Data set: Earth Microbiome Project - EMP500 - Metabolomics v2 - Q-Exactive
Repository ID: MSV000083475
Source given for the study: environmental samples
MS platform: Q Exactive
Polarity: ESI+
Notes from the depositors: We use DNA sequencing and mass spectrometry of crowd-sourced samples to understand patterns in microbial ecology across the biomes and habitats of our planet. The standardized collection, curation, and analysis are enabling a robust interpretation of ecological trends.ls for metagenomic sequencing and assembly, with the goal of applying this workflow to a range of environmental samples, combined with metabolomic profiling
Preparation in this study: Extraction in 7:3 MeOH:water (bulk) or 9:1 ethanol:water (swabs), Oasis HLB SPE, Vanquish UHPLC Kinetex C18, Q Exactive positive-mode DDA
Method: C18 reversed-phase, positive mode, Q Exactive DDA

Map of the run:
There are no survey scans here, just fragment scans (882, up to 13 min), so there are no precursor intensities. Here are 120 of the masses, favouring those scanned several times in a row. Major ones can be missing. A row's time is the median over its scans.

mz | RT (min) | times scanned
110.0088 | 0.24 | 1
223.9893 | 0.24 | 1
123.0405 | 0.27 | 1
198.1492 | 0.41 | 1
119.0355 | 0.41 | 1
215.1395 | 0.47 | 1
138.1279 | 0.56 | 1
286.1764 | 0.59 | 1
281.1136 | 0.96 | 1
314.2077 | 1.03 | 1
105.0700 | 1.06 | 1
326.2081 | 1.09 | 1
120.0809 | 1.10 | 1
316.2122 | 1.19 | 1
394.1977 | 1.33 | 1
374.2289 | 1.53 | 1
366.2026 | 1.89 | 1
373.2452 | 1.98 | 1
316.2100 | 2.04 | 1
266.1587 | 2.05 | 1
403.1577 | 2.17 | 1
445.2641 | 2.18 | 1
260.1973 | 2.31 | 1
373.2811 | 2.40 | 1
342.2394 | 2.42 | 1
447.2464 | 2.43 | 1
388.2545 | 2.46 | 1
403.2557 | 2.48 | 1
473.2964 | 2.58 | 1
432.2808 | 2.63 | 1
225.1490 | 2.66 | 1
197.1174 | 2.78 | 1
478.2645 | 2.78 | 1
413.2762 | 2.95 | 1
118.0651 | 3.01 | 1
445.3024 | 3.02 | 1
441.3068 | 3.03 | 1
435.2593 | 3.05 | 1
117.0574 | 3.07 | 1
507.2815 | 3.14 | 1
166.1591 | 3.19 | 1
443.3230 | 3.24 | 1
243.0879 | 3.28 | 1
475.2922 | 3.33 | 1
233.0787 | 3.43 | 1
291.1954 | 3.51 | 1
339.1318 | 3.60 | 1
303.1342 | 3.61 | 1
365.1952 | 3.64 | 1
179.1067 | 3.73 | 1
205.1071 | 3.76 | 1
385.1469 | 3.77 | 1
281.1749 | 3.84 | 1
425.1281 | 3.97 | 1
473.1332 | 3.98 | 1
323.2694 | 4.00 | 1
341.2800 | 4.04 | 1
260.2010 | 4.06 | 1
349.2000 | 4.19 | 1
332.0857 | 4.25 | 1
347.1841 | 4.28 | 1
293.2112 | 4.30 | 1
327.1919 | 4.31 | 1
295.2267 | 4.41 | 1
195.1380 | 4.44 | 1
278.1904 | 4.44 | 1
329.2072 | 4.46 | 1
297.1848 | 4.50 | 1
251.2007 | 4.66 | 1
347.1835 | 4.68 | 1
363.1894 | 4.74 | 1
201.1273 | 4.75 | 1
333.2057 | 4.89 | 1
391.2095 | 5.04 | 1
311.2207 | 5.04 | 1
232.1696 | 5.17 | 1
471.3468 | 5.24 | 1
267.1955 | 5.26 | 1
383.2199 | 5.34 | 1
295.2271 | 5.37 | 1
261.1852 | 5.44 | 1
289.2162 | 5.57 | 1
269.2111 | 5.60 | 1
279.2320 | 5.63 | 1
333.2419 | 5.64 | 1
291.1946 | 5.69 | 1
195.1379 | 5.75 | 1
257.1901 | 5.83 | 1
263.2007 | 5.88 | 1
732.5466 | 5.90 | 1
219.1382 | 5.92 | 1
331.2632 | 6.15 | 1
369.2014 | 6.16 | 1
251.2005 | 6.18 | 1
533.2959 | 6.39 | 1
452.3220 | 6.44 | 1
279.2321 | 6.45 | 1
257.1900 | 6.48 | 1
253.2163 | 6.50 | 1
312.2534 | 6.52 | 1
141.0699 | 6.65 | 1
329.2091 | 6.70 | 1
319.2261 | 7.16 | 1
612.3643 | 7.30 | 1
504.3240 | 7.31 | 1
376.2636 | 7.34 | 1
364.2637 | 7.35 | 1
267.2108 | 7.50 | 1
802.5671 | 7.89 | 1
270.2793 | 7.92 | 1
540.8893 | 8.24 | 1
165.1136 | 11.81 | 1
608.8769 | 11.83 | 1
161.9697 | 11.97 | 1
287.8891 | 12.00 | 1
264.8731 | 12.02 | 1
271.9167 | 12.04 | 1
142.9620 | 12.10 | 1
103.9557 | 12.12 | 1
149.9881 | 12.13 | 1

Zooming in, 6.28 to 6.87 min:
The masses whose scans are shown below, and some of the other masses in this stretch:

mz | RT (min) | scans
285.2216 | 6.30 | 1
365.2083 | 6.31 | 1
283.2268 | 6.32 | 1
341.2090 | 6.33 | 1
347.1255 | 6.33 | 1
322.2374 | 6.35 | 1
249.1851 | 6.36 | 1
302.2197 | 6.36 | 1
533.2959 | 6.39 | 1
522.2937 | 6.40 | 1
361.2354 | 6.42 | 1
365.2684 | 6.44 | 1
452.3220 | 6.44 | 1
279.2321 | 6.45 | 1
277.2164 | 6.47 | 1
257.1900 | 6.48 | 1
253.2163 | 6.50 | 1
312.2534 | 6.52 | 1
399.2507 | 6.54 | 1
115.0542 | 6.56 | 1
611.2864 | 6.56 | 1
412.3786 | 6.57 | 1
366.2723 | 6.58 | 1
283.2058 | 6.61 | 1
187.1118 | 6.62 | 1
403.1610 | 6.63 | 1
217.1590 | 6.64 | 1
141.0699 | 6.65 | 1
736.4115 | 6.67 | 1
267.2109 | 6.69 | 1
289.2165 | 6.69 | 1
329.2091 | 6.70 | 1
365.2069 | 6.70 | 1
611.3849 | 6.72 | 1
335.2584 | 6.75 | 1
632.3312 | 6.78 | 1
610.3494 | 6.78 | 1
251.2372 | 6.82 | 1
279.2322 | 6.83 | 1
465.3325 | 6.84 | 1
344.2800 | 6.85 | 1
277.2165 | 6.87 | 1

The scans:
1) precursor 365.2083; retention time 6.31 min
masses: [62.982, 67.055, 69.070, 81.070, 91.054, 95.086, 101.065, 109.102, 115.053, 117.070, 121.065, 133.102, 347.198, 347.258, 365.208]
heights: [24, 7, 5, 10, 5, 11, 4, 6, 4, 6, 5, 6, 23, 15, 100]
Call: The ion is C22H30NaO3+. Another ion of the same compound would help confirm this. Confidence 0.91.
Assigned peaks:
  67.055 = C5H7+
  69.070 = C5H9+
  81.070 = C6H9+
  91.054 = C7H7+
  95.086 = C7H11+
  109.102 = C8H13+
  117.070 = C9H9+
  121.065 = C8H9O+
  133.102 = C10H13+
  347.198 = C22H28NaO2+ (H2O lost)
  365.208 = precursor

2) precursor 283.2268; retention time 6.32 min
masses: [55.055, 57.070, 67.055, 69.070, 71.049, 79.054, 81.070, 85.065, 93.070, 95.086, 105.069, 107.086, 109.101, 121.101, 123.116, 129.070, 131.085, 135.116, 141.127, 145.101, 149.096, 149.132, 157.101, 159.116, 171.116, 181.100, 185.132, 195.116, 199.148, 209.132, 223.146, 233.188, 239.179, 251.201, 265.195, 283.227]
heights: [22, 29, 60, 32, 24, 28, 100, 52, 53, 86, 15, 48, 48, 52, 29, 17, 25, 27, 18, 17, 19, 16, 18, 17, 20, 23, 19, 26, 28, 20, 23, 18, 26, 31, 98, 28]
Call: Ion formula probably C17H31O3+. Another ion of the same compound would help confirm this. Confidence 0.87.
Assigned peaks:
  55.055 = C4H7+
  57.070 = C4H9+
  67.055 = C5H7+
  69.070 = C5H9+
  71.049 = C4H7O+
  79.054 = C6H7+
  81.070 = C6H9+
  85.065 = C5H9O+
  93.070 = C7H9+
  95.086 = C7H11+
  105.069 = C8H9+
  107.086 = C8H11+
  109.101 = C8H13+
  121.101 = C9H13+
  123.116 = C9H15+
  129.070 = C10H9+
  131.085 = C10H11+
  135.116 = C10H15+
  141.127 = C9H17O+
  145.101 = C11H13+
  149.096 = C10H13O+
  149.132 = C11H17+
  185.132 = C14H17+
  199.148 = C15H19+
  251.201 = C16H27O2+ (CH4O lost)
  283.227 = precursor

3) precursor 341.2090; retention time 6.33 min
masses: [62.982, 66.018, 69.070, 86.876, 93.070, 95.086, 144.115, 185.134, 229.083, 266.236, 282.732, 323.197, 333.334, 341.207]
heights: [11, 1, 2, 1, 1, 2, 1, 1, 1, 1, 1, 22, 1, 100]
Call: Ion formula probably C20H30NaO3+. This scan alone may not settle the call.

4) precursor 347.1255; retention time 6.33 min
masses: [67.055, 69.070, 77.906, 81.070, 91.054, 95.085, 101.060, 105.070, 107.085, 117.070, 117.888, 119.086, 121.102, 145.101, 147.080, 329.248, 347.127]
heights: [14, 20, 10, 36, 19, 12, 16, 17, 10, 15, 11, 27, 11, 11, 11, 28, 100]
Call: Ion formula probably C20H20NaO4+. This scan alone may not settle the call. Confidence 0.84.
Assigned peaks:
  67.055 = C5H7+
  69.070 = C5H9+
  81.070 = C6H9+
  91.054 = C7H7+
  95.085 = C7H11+
  101.060 = C5H9O2+
  105.070 = C8H9+
  107.085 = C8H11+
  117.070 = C9H9+
  119.086 = C9H11+
  121.102 = C9H13+
  145.101 = C11H13+
  147.080 = C10H11O+
  347.127 = precursor

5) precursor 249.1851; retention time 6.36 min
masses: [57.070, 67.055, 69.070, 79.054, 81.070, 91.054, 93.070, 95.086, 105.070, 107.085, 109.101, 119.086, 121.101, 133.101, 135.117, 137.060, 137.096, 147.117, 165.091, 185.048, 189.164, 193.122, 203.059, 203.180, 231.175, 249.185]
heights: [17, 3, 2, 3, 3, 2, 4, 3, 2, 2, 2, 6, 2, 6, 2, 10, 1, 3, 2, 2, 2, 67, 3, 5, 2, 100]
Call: Likely 3',5'-Bis(tert-butyl)-4'-hydroxyacetophenone, CC(=O)c1cc(C(C)(C)C)c(O)c(C(C)(C)C)c1 (C16H24O2, [M+H]+). Confidence 0.70.
Possible structures for C16H24O2 [M+H]+ (probability):
  3',5'-Bis(tert-butyl)-4'-hydroxyacetophenone, CC(=O)c1cc(C(C)(C)C)c(O)c(C(C)(C)C)c1 (0.70)
  1-(3,5-ditert-butyl-2-hydroxyphenyl)ethanone, CC(=O)c1cc(C(C)(C)C)cc(C(C)(C)C)c1O (0.03)
  7-tert-butyl-2,2,8-trimethyl-3,4-dihydrochromen-6-ol, Cc1c2c(cc(O)c1C(C)(C)C)CCC(C)(C)O2 (0.03)
  not listed (0.24)
Assigned peaks:
  57.070 = C4H9+
  67.055 = C5H7+
  81.070 = C6H9+
  93.070 = C7H9+
  95.086 = C7H11+
  119.086 = C9H11+
  133.101 = C10H13+
  137.060 = C8H9O2+
  147.117 = C11H15+
  193.122 = C12H17O2+ (C4H8 lost)
  203.180 = C15H23+ (CH2O2 lost)
  249.185 = precursor

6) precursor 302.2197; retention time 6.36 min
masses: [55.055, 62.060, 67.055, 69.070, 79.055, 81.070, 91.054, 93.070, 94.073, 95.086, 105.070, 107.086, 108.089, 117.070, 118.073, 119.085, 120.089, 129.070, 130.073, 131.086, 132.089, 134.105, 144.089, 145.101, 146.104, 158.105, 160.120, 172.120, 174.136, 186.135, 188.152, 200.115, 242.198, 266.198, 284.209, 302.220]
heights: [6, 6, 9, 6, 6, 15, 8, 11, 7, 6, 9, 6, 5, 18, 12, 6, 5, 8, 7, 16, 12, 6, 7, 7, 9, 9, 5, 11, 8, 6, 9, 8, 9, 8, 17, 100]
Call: The ion is C20H29O2+. What was isolated is the M+1 isotope of that ion.

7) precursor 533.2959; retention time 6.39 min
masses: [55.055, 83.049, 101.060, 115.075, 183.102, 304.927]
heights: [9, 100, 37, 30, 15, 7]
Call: The ion is C26H45O11+. Confidence 0.95.
Assigned peaks:
  55.055 = C4H7+
  83.049 = C5H7O+
  101.060 = C5H9O2+
  115.075 = C6H11O2+
  183.102 = C10H15O3+

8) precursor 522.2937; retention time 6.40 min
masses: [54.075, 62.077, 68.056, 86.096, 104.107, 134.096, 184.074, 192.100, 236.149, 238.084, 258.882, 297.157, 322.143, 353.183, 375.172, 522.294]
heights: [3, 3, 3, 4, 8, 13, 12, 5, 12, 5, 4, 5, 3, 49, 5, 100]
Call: Low-mass fragments fit 134.096 C9H12N+, 104.107 C5H14NO+, 86.096 C5H12N+. Often a marker: 104.107 (choline); isomers are possible. Ranked ion formulas (unconfirmed): C28H41N3NaO5+, score 0.10.

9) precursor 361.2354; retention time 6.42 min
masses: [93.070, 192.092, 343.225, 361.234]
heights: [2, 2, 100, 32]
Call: Ion formula probably C20H34NaO4+. Confidence 0.88.
Assigned peaks:
  343.225 = C20H32NaO3+ (H2O lost)
  361.234 = precursor

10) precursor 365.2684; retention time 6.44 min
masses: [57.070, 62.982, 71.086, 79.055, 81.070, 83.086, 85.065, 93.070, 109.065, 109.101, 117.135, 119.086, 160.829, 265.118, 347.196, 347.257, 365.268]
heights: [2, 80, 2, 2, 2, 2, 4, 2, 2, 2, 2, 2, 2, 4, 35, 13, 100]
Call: The ion is C22H37O4+. This scan alone may not settle the call.

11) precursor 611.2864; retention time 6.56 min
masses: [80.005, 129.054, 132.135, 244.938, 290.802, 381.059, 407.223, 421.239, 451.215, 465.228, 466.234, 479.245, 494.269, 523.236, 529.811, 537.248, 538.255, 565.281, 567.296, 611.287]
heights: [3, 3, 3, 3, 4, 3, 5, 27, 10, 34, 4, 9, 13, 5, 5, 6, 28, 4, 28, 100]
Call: C35H39N4O6+; most likely C35H38N4O6 as [M+H]+. No structure assigned. Confidence 0.95. Likely class: Tetrapyrroles and derivatives.
Possible structures for C35H38N4O6 [M+H]+ (probability):
  CCC1=C(C)C2=NC1=CC1=NC(=C(CC(=O)OC)C3=NC(=CC4=NC(=C2)C(CC)=C4C)C(C)C3CCC(=O)O)C(C(=O)O)=C1C (in silico) (0.06)
  CCC1c2cc3[nH]c4c(c3C)C(=O)C(C(=O)O)c4c3nc(cc4[nH]c(cc(n2)C1C)c(C(C)=O)c4C)C(C)C3CCC(=O)OC (0.06)
  not listed (0.88)
Assigned peaks:
  451.215 = C30H29NO3+•
  465.228 = C29H29N4O2+
  479.245 = C30H31N4O2+
  494.269 = C33H36NO3+
  565.281 = C34H37N4O4+ (CH2O2 lost)
  567.296 = C34H39N4O4+ (CO2 lost)
  611.287 = precursor

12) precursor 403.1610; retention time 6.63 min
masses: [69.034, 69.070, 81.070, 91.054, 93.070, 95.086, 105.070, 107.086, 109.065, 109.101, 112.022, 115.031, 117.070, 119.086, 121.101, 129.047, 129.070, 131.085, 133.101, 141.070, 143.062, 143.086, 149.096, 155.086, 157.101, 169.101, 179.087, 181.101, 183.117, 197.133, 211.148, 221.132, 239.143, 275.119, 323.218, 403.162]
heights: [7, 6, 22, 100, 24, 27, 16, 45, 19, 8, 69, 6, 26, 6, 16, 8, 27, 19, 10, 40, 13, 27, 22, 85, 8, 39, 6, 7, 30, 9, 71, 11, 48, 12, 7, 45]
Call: Tentatively Isoconulothiazole B, CC(=CC(C)CCC(=CCl)Cc1ccccc1)C(=O)NC(C)c1nccs1 (C22H27ClN2OS, [M+H]+). Confidence 0.59.
Possible structures for C22H27ClN2OS [M+H]+ (probability):
  Isoconulothiazole B, CC(=CC(C)CCC(=CCl)Cc1ccccc1)C(=O)NC(C)c1nccs1 (0.59)
  not listed (0.41)
Assigned peaks:
  69.034 = C4H5O+
  69.070 = C5H9+
  81.070 = C6H9+
  91.054 = C7H7+
  93.070 = C7H9+
  95.086 = C7H11+
  105.070 = C8H9+
  107.086 = C8H11+
  109.065 = C7H9O+
  109.101 = C8H13+
  112.022 = C5H6NS+
  115.031 = C6H8Cl+
  117.070 = C9H9+
  119.086 = C9H11+
  121.101 = C9H13+
  129.047 = C7H10Cl+
  129.070 = C10H9+
  131.085 = C10H11+
  133.101 = C10H13+
  141.070 = C11H9+
  143.062 = C8H12Cl+
  143.086 = C11H11+
  149.096 = C10H13O+
  155.086 = C12H11+
  157.101 = C12H13+
  169.101 = C13H13+
  179.087 = C14H11+
  181.101 = C14H13+
  183.117 = C14H15+
  197.133 = C15H17+
  211.148 = C16H19+
  221.132 = C17H17+
  239.143 = C17H19O+
  275.119 = C17H20ClO+
  403.162 = precursor

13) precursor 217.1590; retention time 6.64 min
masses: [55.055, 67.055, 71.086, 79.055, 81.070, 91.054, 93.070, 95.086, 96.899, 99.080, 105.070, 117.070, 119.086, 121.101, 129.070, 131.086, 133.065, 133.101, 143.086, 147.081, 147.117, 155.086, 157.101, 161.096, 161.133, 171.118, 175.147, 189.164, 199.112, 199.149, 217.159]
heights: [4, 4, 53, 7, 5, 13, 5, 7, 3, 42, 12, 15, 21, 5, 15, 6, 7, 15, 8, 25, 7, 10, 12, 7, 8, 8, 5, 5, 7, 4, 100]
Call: The ion is C15H21O+. Confidence 1.00.
Assigned peaks:
  55.055 = C4H7+
  67.055 = C5H7+
  71.086 = C5H11+
  79.055 = C6H7+
  81.070 = C6H9+
  91.054 = C7H7+
  93.070 = C7H9+
  95.086 = C7H11+
  99.080 = C6H11O+
  105.070 = C8H9+
  117.070 = C9H9+
  119.086 = C9H11+ (C6H10O lost)
  121.101 = C9H13+ (C6H8O lost)
  129.070 = C10H9+ (C5H12O lost)
  131.086 = C10H11+ (C5H10O lost)
  133.065 = C9H9O+ (C6H12 lost)
  133.101 = C10H13+ (C5H8O lost)
  143.086 = C11H11+ (C4H10O lost)
  147.081 = C10H11O+ (C5H10 lost)
  147.117 = C11H15+ (C4H6O lost)
  155.086 = C12H11+
  157.101 = C12H13+ (C3H8O lost)
  161.096 = C11H13O+ (C4H8 lost)
  161.133 = C12H17+ (C3H4O lost)
  171.118 = C13H15+ (C2H6O lost)
  175.147 = C13H19+ (C2H2O lost)
  189.164 = C14H21+ (CO lost)
  199.149 = C15H19+ (H2O lost)
  217.159 = precursor

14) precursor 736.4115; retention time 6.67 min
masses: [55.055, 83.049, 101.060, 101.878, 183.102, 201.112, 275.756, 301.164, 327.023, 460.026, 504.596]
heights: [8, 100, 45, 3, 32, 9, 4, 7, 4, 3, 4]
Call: Ion formula probably C35H62NO15+. Confidence 0.66.
Assigned peaks:
  55.055 = C4H7+
  83.049 = C5H7O+
  101.060 = C5H9O2+
  183.102 = C10H15O3+
  201.112 = C10H17O4+

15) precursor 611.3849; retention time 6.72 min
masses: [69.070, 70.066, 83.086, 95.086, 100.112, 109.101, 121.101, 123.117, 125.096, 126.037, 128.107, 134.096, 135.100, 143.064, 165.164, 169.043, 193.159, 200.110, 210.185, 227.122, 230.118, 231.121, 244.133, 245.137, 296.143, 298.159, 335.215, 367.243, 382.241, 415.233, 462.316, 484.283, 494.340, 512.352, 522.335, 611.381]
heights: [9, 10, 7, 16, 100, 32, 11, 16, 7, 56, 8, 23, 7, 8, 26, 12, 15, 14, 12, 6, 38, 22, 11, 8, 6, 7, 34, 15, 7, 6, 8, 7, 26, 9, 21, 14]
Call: [M+H]+ of C31H54N4O6S; probably CCCC(CCC(C)C1OC(=O)C(C)NC(=O)C(C(C)CC)N(C)C(=O)C2(C)CSC(=N2)C(C)NC(=O)C1(C)C)OC or a near isomer. Confidence 0.71. Likely class: Peptidomimetics.
Assigned peaks:
  69.070 = C5H9+
  70.066 = C4H8N+
  83.086 = C6H11+
  95.086 = C7H11+
  100.112 = C6H14N+
  109.101 = C8H13+
  121.101 = C9H13+
  123.117 = C9H15+
  125.096 = C8H13O+
  126.037 = C6H8NS+
  128.107 = C7H14NO+
  134.096 = C9H12N+
  143.064 = C6H11N2S+
  165.164 = C12H21+
  169.043 = C7H9N2OS+
  193.159 = C13H21O+
  200.110 = C10H18NOS+
  210.185 = C13H24NO+
  227.122 = C11H19N2OS+
  230.118 = C14H16NO2+
  244.133 = C15H18NO2+
  245.137 = C16H21S+
  335.215 = C19H31N2OS+
  367.243 = C20H35N2O2S+
  382.241 = C21H36NO3S+
  462.316 = C26H44N3O2S+
  484.283 = C24H42N3O5S+
  494.340 = C30H44N3O3+
  512.352 = C27H50N3O4S+ (C4H5NO2 lost)
  522.335 = C28H48N3O4S+ (C3H7NO2 lost)
  611.381 = precursor

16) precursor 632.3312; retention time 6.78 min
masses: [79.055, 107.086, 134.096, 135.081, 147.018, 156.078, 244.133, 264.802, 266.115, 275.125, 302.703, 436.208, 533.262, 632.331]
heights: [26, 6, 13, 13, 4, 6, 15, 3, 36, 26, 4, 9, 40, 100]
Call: Ion formula probably C34H47N3NaO7+. Another ion of the same compound would help confirm this. Confidence 0.79.
Assigned peaks:
  79.055 = C6H7+
  107.086 = C8H11+
  134.096 = C9H12N+
  135.081 = C9H11O+
  156.078 = C9H11NNa+
  244.133 = C15H18NO2+
  266.115 = C15H17NNaO2+
  275.125 = C14H20NaO4+
  436.208 = C21H30N3O7+
  533.262 = C29H38N2NaO6+ (C5H9NO lost)
  632.331 = precursor

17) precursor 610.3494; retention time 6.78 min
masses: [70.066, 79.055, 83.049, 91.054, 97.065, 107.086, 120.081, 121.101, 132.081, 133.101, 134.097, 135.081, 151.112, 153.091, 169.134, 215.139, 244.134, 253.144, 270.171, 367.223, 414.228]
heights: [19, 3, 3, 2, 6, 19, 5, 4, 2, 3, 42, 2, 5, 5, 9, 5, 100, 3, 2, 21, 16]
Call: Ion formula probably C34H48N3O7+. Confidence 0.80.
Assigned peaks:
  70.066 = C4H8N+
  97.065 = C6H9O+
  107.086 = C8H11+
  120.081 = C8H10N+
  134.097 = C9H12N+
  151.112 = C10H15O+
  153.091 = C9H13O2+
  169.134 = C9H17N2O+
  215.139 = C10H19N2O3+
  244.134 = C15H18NO2+
  367.223 = C19H31N2O5+
  414.228 = C24H32NO5+

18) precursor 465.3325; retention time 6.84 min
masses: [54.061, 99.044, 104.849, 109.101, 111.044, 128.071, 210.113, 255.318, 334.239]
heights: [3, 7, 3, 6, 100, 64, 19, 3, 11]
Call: Ion formula probably C26H45N2O5+. Confidence 0.72.
Assigned peaks:
  99.044 = C5H7O2+
  109.101 = C8H13+
  111.044 = C6H7O2+
  128.071 = C6H10NO2+
  210.113 = C11H16NO3+
  334.239 = C20H32NO3+

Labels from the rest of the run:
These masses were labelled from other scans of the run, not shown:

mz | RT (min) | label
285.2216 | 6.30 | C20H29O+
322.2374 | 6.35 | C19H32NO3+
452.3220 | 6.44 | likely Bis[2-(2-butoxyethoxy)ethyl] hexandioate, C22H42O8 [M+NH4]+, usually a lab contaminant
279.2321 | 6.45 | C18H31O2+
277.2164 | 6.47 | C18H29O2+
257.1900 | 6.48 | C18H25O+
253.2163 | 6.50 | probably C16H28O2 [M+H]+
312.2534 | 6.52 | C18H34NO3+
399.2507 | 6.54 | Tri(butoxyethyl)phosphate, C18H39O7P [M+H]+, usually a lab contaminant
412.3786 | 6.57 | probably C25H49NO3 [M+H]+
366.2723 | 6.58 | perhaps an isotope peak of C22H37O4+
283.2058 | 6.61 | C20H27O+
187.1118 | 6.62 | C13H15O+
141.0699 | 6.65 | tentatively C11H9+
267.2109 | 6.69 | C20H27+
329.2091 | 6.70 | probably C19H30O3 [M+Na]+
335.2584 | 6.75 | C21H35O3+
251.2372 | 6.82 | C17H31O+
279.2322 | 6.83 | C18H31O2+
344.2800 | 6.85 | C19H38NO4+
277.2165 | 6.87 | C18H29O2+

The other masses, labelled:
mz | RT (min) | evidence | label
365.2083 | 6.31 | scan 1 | probably C22H30NaO3+
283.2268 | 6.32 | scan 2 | tentatively C17H31O3+
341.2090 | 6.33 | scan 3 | tentatively C20H30NaO3+
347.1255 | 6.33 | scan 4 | tentatively C20H20NaO4+
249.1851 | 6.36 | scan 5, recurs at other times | likely 3',5'-Bis(tert-butyl)-4'-hydroxyacetophenone, C16H24O2 [M+H]+, usually a lab contaminant (perhaps background, or a peak's tail)
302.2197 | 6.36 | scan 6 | perhaps an isotope peak of C20H29O2+
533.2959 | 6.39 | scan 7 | C26H45O11+
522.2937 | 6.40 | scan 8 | unknown
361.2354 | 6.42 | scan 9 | tentatively C20H34NaO4+
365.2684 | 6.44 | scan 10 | probably C22H37O4+
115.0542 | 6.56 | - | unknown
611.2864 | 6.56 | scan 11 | probably C35H38N4O6 [M+H]+
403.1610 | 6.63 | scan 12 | tentatively Isoconulothiazole B, C22H27ClN2OS [M+H]+
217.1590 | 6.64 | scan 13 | C15H21O+
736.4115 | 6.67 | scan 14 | tentatively C35H62NO15+
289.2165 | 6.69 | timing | probably [M+H-H2O]+ of the molecule that gives 329.2091 (C19H30O3)
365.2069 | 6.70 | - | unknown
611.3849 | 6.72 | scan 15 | likely CCCC(CCC(C)C1OC(=O)C(C)NC(=O)C(C(C)CC)N(C)C(=O)C2(C)CSC(=N2)C(C)NC(=O)C1(C)C)OC or an isomer, C31H54N4O6S [M+H]+
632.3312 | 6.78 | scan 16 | tentatively C34H47N3NaO7+
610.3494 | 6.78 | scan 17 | tentatively C34H48N3O7+
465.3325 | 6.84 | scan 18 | tentatively C26H45N2O5+

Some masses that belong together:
- At 6.70 min, 2 masses probably come from one molecule, C19H30O3: 329.2091 [M+Na]+ and 289.2165 [M+H-H2O]+.